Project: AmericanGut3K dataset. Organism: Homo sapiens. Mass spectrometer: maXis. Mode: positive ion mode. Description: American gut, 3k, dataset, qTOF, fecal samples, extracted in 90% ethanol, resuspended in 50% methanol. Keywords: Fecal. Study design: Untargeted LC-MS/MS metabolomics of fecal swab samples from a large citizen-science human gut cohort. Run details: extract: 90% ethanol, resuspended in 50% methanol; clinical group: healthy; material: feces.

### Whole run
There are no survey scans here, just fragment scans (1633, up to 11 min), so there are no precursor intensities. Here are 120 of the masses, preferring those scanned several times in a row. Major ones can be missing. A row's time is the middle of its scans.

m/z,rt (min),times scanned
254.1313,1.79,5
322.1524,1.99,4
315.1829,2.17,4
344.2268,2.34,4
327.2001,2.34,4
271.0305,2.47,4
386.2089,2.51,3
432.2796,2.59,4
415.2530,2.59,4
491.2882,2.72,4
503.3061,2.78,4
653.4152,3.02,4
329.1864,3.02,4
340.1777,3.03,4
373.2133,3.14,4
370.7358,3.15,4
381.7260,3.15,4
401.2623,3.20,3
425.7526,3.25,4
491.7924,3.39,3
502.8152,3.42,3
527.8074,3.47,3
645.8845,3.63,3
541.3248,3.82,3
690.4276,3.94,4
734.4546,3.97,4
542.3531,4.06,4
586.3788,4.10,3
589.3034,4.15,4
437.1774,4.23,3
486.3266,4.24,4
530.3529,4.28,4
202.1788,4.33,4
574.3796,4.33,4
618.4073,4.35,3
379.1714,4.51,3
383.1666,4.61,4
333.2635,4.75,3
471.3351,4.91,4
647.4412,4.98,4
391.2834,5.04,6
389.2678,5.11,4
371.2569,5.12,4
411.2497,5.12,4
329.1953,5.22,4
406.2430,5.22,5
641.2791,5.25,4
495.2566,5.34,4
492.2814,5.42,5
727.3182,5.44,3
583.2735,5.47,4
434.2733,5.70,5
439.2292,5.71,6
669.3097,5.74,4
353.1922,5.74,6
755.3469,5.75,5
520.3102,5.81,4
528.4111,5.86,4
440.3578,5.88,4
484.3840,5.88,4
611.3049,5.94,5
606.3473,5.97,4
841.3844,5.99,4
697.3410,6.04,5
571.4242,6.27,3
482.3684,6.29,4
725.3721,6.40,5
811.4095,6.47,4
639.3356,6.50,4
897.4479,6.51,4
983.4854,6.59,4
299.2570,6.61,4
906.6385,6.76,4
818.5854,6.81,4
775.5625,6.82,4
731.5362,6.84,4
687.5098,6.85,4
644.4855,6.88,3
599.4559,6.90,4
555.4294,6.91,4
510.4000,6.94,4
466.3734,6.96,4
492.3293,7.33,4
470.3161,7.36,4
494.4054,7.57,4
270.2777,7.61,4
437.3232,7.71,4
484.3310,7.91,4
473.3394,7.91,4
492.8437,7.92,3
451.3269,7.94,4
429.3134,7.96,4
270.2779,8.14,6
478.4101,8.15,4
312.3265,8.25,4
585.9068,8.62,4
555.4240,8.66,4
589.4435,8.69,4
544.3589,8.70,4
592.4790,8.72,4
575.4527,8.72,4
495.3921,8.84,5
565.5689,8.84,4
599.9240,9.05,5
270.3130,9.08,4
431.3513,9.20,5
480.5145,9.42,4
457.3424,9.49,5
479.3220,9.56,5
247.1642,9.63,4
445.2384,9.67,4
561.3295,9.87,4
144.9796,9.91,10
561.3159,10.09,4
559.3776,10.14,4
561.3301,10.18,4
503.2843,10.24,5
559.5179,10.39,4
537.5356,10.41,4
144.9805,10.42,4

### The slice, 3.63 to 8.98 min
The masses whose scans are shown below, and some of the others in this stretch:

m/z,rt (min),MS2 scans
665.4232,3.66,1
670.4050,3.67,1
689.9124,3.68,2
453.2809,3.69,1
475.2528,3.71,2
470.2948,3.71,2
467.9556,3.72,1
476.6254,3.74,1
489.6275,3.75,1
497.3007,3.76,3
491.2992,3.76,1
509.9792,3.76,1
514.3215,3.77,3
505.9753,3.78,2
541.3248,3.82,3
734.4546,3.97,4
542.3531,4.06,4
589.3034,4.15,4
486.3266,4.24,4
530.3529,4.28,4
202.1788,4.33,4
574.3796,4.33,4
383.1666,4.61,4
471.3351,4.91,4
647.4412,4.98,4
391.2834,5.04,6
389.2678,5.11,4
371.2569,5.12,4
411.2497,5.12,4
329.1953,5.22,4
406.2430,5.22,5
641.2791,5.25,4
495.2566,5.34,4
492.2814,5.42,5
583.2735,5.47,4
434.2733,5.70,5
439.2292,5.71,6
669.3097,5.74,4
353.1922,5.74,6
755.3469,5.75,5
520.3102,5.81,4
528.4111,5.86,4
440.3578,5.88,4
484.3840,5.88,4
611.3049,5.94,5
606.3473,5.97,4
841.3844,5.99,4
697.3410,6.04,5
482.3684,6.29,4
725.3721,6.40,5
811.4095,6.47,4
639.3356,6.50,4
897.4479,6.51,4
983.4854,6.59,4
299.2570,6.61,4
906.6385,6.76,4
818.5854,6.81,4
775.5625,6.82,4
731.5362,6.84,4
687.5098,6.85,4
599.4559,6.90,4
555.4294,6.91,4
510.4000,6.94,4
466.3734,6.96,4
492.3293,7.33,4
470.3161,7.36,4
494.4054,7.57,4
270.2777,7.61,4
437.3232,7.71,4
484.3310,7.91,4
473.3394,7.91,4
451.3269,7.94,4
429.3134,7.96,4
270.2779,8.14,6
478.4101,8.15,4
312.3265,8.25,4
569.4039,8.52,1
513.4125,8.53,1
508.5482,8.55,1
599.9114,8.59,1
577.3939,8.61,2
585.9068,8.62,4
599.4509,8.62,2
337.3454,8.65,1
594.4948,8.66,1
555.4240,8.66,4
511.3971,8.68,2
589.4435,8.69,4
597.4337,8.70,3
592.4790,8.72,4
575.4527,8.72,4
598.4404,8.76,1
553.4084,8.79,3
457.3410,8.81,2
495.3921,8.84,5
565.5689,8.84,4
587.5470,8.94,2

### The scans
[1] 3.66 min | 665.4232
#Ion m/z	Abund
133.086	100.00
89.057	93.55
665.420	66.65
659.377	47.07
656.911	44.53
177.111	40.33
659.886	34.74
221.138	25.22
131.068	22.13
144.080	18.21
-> Ion formula probably C32H66KO11+. A better scan would help confirm this. Much of the strong signal is not assigned to this ion.

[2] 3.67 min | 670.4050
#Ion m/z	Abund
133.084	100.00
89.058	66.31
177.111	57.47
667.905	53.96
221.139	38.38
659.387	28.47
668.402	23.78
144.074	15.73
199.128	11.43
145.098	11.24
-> Ion formula probably C31H60NO14+. A better scan would help confirm this. Much of the strong signal is not assigned to this ion.

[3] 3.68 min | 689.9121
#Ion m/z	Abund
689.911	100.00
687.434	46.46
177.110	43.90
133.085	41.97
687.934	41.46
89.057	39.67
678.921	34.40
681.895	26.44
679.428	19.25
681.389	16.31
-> Unknown.

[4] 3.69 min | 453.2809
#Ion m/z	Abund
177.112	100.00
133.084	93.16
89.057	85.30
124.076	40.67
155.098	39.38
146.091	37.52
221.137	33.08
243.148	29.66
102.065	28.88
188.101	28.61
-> Low-mass fragments fit 146.091 C5H12N3O2+, 124.076 C7H10NO+.

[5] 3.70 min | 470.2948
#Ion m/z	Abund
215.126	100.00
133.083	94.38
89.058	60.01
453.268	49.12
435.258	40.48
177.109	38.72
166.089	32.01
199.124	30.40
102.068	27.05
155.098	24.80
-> The ion is C21H44NO10+. A better scan would help confirm this.

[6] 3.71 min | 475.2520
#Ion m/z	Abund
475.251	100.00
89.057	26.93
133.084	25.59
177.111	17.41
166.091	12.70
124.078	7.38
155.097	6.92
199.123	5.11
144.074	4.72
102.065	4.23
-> Ion formula probably C21H40NaO10+. This ion alone may not settle the call.

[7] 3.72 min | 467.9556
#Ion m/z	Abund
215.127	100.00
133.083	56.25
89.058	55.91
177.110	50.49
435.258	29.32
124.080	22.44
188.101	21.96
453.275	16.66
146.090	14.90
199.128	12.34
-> Unknown.

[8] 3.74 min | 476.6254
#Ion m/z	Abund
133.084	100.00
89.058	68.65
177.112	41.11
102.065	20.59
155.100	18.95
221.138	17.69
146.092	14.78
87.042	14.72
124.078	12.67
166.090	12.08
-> Low-mass fragments fit 146.092 C5H12N3O2+, 102.065 C3H8N3O+.

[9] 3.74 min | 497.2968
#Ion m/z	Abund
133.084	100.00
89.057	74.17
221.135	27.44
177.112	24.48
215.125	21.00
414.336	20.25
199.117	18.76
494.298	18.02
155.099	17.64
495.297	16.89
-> Ion formula probably C23H45O11+. A better scan would help confirm this. Much of the strong signal is not assigned to this ion.

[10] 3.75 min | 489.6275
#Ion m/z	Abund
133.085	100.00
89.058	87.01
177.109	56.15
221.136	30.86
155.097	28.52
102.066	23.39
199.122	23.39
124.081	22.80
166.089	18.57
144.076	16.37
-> Low-mass fragments fit 144.076 C5H10N3O2+.

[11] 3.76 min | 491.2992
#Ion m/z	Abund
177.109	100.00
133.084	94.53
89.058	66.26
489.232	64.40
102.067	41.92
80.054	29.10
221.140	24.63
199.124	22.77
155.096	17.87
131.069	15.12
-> Ion formula probably C28H43O7+. A better scan would help confirm this. Much of the strong signal is not assigned to this ion.

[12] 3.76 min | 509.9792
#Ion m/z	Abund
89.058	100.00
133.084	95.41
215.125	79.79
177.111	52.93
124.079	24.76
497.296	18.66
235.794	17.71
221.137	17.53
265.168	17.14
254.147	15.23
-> Unknown.

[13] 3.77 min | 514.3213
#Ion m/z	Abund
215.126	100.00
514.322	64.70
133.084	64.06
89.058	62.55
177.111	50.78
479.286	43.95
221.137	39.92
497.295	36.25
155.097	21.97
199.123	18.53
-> Likely formula C23H44O11 ([M+NH4]+, ion C23H48NO11+). A better scan would help confirm this.
Chance of each structure for C23H44O11 [M+NH4]+: O=C(O)CCCCCCCC(=O)OCCOCCOCCOCCOCCOCCOCCO (in silico): 0.12; O=C(CCCCCCCC(=O)OCCOCCOCCOCCO)OCCOCCOCCO (in silico): 0.05; other: 0.83
Peak assignments: 215.126 C11H19O4+; 221.137 C10H21O5+; 479.286 C23H43O10+ (H2O + NH3 lost); 497.295 C23H45O11+ (NH3 lost); 514.322 precursor

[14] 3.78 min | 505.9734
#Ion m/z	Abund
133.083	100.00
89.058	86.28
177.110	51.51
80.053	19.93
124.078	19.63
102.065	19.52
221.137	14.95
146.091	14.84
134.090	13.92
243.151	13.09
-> Low-mass fragments fit 146.091 C5H12N3O2+, 102.065 C3H8N3O+.

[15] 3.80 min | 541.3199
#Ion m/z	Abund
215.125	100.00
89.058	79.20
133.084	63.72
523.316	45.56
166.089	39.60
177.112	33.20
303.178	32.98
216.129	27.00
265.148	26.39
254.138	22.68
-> Ion formula probably C25H49O12+. A better scan would help confirm this. Much of the strong signal is not assigned to this ion.

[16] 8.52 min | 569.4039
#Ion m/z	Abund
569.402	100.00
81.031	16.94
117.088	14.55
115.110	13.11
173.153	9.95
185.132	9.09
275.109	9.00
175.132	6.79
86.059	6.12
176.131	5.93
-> Ion formula probably C30H58NaO8+. A better scan would help confirm this.

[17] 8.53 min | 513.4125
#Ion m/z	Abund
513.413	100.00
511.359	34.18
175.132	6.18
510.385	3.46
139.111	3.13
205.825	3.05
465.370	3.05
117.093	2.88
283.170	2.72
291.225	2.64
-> Ion formula probably C28H58NaO6+. This ion alone may not settle the call.

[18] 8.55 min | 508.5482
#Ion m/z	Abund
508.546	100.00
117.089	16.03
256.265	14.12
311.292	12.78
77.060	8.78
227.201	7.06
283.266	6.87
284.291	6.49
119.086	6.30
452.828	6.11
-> Ion formula probably C34H70NO+. A better scan would help confirm this.

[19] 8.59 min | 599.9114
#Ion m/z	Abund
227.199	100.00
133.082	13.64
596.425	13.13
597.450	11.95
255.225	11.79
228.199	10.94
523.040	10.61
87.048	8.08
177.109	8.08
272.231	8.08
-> Unassigned.

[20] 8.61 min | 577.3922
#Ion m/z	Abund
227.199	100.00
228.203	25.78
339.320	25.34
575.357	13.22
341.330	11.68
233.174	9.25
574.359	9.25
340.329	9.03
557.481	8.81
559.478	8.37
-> Ion formula probably C30H57O10+. A better scan would help confirm this.
Chance of each structure for C30H56O10 [M+H]+: CCCCCCCCCCCC(O)CC(=O)OC(CCCCCCC)CC(=O)OC1OC(CO)C(O)C(O)C1O: 0.09; C=C(C)C(=O)OCCOCCOCCOCCOCCOCCOCCOC(=O)CCCCCCCCCCC: 0.07; CCCCCCCCCCCC(CC(=O)OC(=O)CC(O)CCCCCCC)OC1OC(CO)C(O)C(O)C1O: 0.05; other: 0.79
Peak assignments: 227.199 C14H27O2+; 233.174 C12H25O4+

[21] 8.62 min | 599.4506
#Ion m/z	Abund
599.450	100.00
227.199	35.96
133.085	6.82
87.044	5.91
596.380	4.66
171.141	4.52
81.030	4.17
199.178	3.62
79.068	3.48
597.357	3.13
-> Ion formula probably C34H63O8+. A better scan would help confirm this.
Peak assignments: 87.044 C4H7O2+; 227.199 C14H27O2+; 599.450 precursor

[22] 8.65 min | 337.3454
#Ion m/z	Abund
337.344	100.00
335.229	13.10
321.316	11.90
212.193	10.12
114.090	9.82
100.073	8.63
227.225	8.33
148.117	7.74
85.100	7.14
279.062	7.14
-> Ion formula probably C23H45O+. A better scan would help confirm this.

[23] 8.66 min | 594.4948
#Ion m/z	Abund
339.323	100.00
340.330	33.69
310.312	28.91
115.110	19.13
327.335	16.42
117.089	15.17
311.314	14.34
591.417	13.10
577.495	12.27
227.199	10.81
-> Ion formula probably C32H68NO8+. This ion alone may not settle the call. Much of the strong signal is not assigned to this ion.

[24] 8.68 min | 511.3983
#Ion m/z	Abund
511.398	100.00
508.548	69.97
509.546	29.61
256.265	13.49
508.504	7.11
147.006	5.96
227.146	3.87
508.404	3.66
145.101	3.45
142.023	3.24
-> Ion formula probably C28H56NaO6+. A better scan would help confirm this.

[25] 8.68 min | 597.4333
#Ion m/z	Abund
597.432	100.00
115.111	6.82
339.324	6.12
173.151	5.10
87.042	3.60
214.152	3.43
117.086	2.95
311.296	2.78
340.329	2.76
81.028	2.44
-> Ion formula probably C32H62NaO8+. This ion alone may not settle the call.

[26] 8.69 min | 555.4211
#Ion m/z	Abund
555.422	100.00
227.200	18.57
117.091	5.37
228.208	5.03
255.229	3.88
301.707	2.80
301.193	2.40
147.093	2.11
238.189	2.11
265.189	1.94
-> [M+Na]+ of C30H60O7; a weak lead is CCCCCCCCCCCC(=O)OCCOCCOCCOCCOCCOCCCCCCCC or something close to it. A better scan would help confirm this.
Peak assignments: 117.091 C6H13O2+; 227.200 C14H27O2+; 555.422 precursor

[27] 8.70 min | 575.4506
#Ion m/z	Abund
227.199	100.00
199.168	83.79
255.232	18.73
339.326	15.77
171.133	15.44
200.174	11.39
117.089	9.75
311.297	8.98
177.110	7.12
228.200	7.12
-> Ion formula probably C32H63O8+. A better scan would help confirm this.
Peak assignments: 199.168 C12H23O2+; 227.199 C14H27O2+; 255.232 C16H31O2+; 339.326 C22H43O2+

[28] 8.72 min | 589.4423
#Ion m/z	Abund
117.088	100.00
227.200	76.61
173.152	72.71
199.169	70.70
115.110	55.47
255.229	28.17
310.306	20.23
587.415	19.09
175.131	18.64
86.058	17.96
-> Ion formula probably C36H61O6+. A better scan would help confirm this. Much of the strong signal is not assigned to this ion.

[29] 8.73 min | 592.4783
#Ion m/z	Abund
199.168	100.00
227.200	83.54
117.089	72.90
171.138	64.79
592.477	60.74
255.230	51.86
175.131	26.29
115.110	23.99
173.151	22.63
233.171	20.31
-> Ion formula probably C32H66NO8+. This ion alone may not settle the call.
Peak assignments: 171.138 C10H19O2+; 199.168 C12H23O2+; 227.200 C14H27O2+; 255.230 C16H31O2+; 592.477 precursor

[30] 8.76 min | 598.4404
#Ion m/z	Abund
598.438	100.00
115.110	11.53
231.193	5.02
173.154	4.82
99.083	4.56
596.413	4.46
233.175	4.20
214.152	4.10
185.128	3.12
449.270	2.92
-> Unassigned.

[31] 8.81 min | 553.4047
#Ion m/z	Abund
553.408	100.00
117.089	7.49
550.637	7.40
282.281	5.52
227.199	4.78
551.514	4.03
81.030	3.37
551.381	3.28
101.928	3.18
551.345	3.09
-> Ion formula probably C30H58NaO7+. This ion alone may not settle the call.

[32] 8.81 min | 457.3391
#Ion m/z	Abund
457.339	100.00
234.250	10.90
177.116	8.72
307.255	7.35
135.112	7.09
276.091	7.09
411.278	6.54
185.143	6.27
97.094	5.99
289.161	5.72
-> Ion formula probably C28H45N2O3+. A better scan would help confirm this.

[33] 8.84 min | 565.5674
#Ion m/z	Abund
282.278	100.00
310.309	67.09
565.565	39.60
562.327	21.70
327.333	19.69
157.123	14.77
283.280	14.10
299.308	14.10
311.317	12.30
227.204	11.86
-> Ion formula probably C36H73N2O2+.
Chance of each structure for C36H72N2O2 [M+H]+: N-[2-(hexadecanoylamino)ethyl]octadecanamide, CCCCCCCCCCCCCCCCCC(=O)NCCNC(=O)CCCCCCCCCCCCCCC: 0.29; N-[4-(hexadecanoylamino)butyl]hexadecanamide, CCCCCCCCCCCCCCCC(=O)NCCCCNC(=O)CCCCCCCCCCCCCCC: 0.09; other: 0.62
Peak assignments: 157.123 C9H17O2+; 282.278 C18H36NO+; 310.309 C20H40NO+; 565.565 precursor

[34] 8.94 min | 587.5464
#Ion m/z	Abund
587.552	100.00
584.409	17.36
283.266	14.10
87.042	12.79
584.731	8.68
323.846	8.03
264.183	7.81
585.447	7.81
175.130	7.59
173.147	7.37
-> Not annotated.

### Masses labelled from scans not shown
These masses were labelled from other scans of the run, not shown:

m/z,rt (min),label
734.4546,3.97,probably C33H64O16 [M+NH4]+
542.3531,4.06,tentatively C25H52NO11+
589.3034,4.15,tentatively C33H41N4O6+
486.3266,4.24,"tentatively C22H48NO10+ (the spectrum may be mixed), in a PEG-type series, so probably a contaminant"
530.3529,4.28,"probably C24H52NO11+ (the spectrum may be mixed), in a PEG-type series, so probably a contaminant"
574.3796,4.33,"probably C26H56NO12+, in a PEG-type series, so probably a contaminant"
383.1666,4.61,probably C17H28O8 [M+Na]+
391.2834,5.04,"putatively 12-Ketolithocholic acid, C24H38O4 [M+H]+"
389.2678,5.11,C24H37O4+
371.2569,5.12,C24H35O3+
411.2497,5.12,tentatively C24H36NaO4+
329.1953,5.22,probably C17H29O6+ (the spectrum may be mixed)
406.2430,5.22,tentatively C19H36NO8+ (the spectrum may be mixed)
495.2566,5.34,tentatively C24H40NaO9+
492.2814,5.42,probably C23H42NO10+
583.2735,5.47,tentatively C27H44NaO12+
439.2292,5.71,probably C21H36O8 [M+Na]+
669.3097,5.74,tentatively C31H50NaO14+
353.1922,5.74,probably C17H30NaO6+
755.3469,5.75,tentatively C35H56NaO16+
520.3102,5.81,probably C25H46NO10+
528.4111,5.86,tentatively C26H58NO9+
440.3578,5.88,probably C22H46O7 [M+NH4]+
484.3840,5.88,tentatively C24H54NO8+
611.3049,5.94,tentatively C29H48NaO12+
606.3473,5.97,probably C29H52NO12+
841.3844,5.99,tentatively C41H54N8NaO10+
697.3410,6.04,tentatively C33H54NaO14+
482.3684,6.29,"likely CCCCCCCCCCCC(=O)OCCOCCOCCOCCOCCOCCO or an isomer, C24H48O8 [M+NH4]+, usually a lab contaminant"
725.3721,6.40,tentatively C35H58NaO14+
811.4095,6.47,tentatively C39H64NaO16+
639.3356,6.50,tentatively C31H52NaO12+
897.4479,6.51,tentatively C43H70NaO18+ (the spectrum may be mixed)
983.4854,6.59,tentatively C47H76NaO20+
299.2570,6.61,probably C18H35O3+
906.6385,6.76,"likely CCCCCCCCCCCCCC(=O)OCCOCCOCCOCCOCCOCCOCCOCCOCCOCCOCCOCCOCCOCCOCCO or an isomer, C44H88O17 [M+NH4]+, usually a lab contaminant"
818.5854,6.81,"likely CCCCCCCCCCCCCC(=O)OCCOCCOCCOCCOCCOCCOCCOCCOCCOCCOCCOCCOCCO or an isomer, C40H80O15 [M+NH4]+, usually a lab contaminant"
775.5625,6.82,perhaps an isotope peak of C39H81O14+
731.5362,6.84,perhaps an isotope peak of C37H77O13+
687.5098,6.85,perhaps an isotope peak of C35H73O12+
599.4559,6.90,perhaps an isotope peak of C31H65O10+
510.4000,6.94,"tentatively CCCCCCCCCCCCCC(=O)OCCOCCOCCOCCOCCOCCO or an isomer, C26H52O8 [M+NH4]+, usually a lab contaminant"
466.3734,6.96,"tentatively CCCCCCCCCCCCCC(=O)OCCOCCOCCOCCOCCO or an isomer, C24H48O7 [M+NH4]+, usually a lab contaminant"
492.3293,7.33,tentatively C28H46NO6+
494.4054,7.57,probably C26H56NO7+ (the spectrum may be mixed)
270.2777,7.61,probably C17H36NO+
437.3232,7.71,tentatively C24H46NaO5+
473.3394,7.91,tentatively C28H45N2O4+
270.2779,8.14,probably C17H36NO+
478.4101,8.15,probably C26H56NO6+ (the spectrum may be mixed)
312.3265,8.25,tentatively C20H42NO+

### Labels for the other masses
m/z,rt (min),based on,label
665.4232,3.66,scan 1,tentatively C32H66KO11+ (the spectrum may be mixed)
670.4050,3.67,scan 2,"tentatively C31H60NO14+ (the spectrum may be mixed), in a PEG-type series, so probably a contaminant"
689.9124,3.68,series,"probably an ethoxylated polymer, in a series 44.026 Da apart in neutral mass"
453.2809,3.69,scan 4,no label
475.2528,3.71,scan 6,tentatively C21H40NaO10+
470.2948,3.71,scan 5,probably C21H44NO10+
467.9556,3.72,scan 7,no label
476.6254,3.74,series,"probably an ethoxylated polymer, in a series 44.026 Da apart in neutral mass"
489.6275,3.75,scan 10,no label
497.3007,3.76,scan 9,"tentatively C23H45O11+ (the spectrum may be mixed), in a PEG-type series, so probably a contaminant"
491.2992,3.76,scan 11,"tentatively C28H43O7+ (the spectrum may be mixed), in a PEG-type series, so probably a contaminant"
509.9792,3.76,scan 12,no label
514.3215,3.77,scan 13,probably C23H44O11 [M+NH4]+
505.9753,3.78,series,"probably an ethoxylated polymer, in a series 44.026 Da apart in neutral mass"
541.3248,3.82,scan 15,"tentatively C25H49O12+ (the spectrum may be mixed), in a PEG-type series, so probably a contaminant"
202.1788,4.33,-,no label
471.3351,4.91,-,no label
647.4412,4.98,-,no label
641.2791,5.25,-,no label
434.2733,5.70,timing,probably [M+NH4]+ of the molecule that gives 439.2292 (C21H36O8)
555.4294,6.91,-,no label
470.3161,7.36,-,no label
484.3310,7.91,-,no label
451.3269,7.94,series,"probably an ethoxylated polymer, in a series 44.026 Da apart in neutral mass"
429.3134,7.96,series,"probably an ethoxylated polymer, in a series 44.026 Da apart in neutral mass"
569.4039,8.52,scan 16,tentatively C30H58NaO8+
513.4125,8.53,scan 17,tentatively C28H58NaO6+
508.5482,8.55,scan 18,tentatively C34H70NO+
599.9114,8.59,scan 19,no label
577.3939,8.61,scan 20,tentatively C30H57O10+
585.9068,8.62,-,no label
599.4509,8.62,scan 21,tentatively C34H63O8+
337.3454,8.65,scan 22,tentatively C23H45O+
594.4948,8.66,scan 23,tentatively C32H68NO8+ (the spectrum may be mixed)
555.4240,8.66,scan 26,"tentatively CCCCCCCCCCCC(=O)OCCOCCOCCOCCOCCOCCCCCCCC or an isomer, C30H60O7 [M+Na]+, usually a lab contaminant"
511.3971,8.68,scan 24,tentatively C28H56NaO6+
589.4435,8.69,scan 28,tentatively C36H61O6+ (the spectrum may be mixed)
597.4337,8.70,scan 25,tentatively C32H62NaO8+
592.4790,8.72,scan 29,tentatively C32H66NO8+
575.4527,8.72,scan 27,tentatively C32H63O8+
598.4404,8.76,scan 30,no label
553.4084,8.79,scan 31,tentatively C30H58NaO7+
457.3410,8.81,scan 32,tentatively C28H45N2O3+
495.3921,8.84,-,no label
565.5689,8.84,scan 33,tentatively C36H73N2O2+
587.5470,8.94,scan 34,no label

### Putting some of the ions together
- At 5.71 min, 2 masses probably come from one molecule, C21H36O8: 439.2292 [M+Na]+ and 434.2733 [M+NH4]+.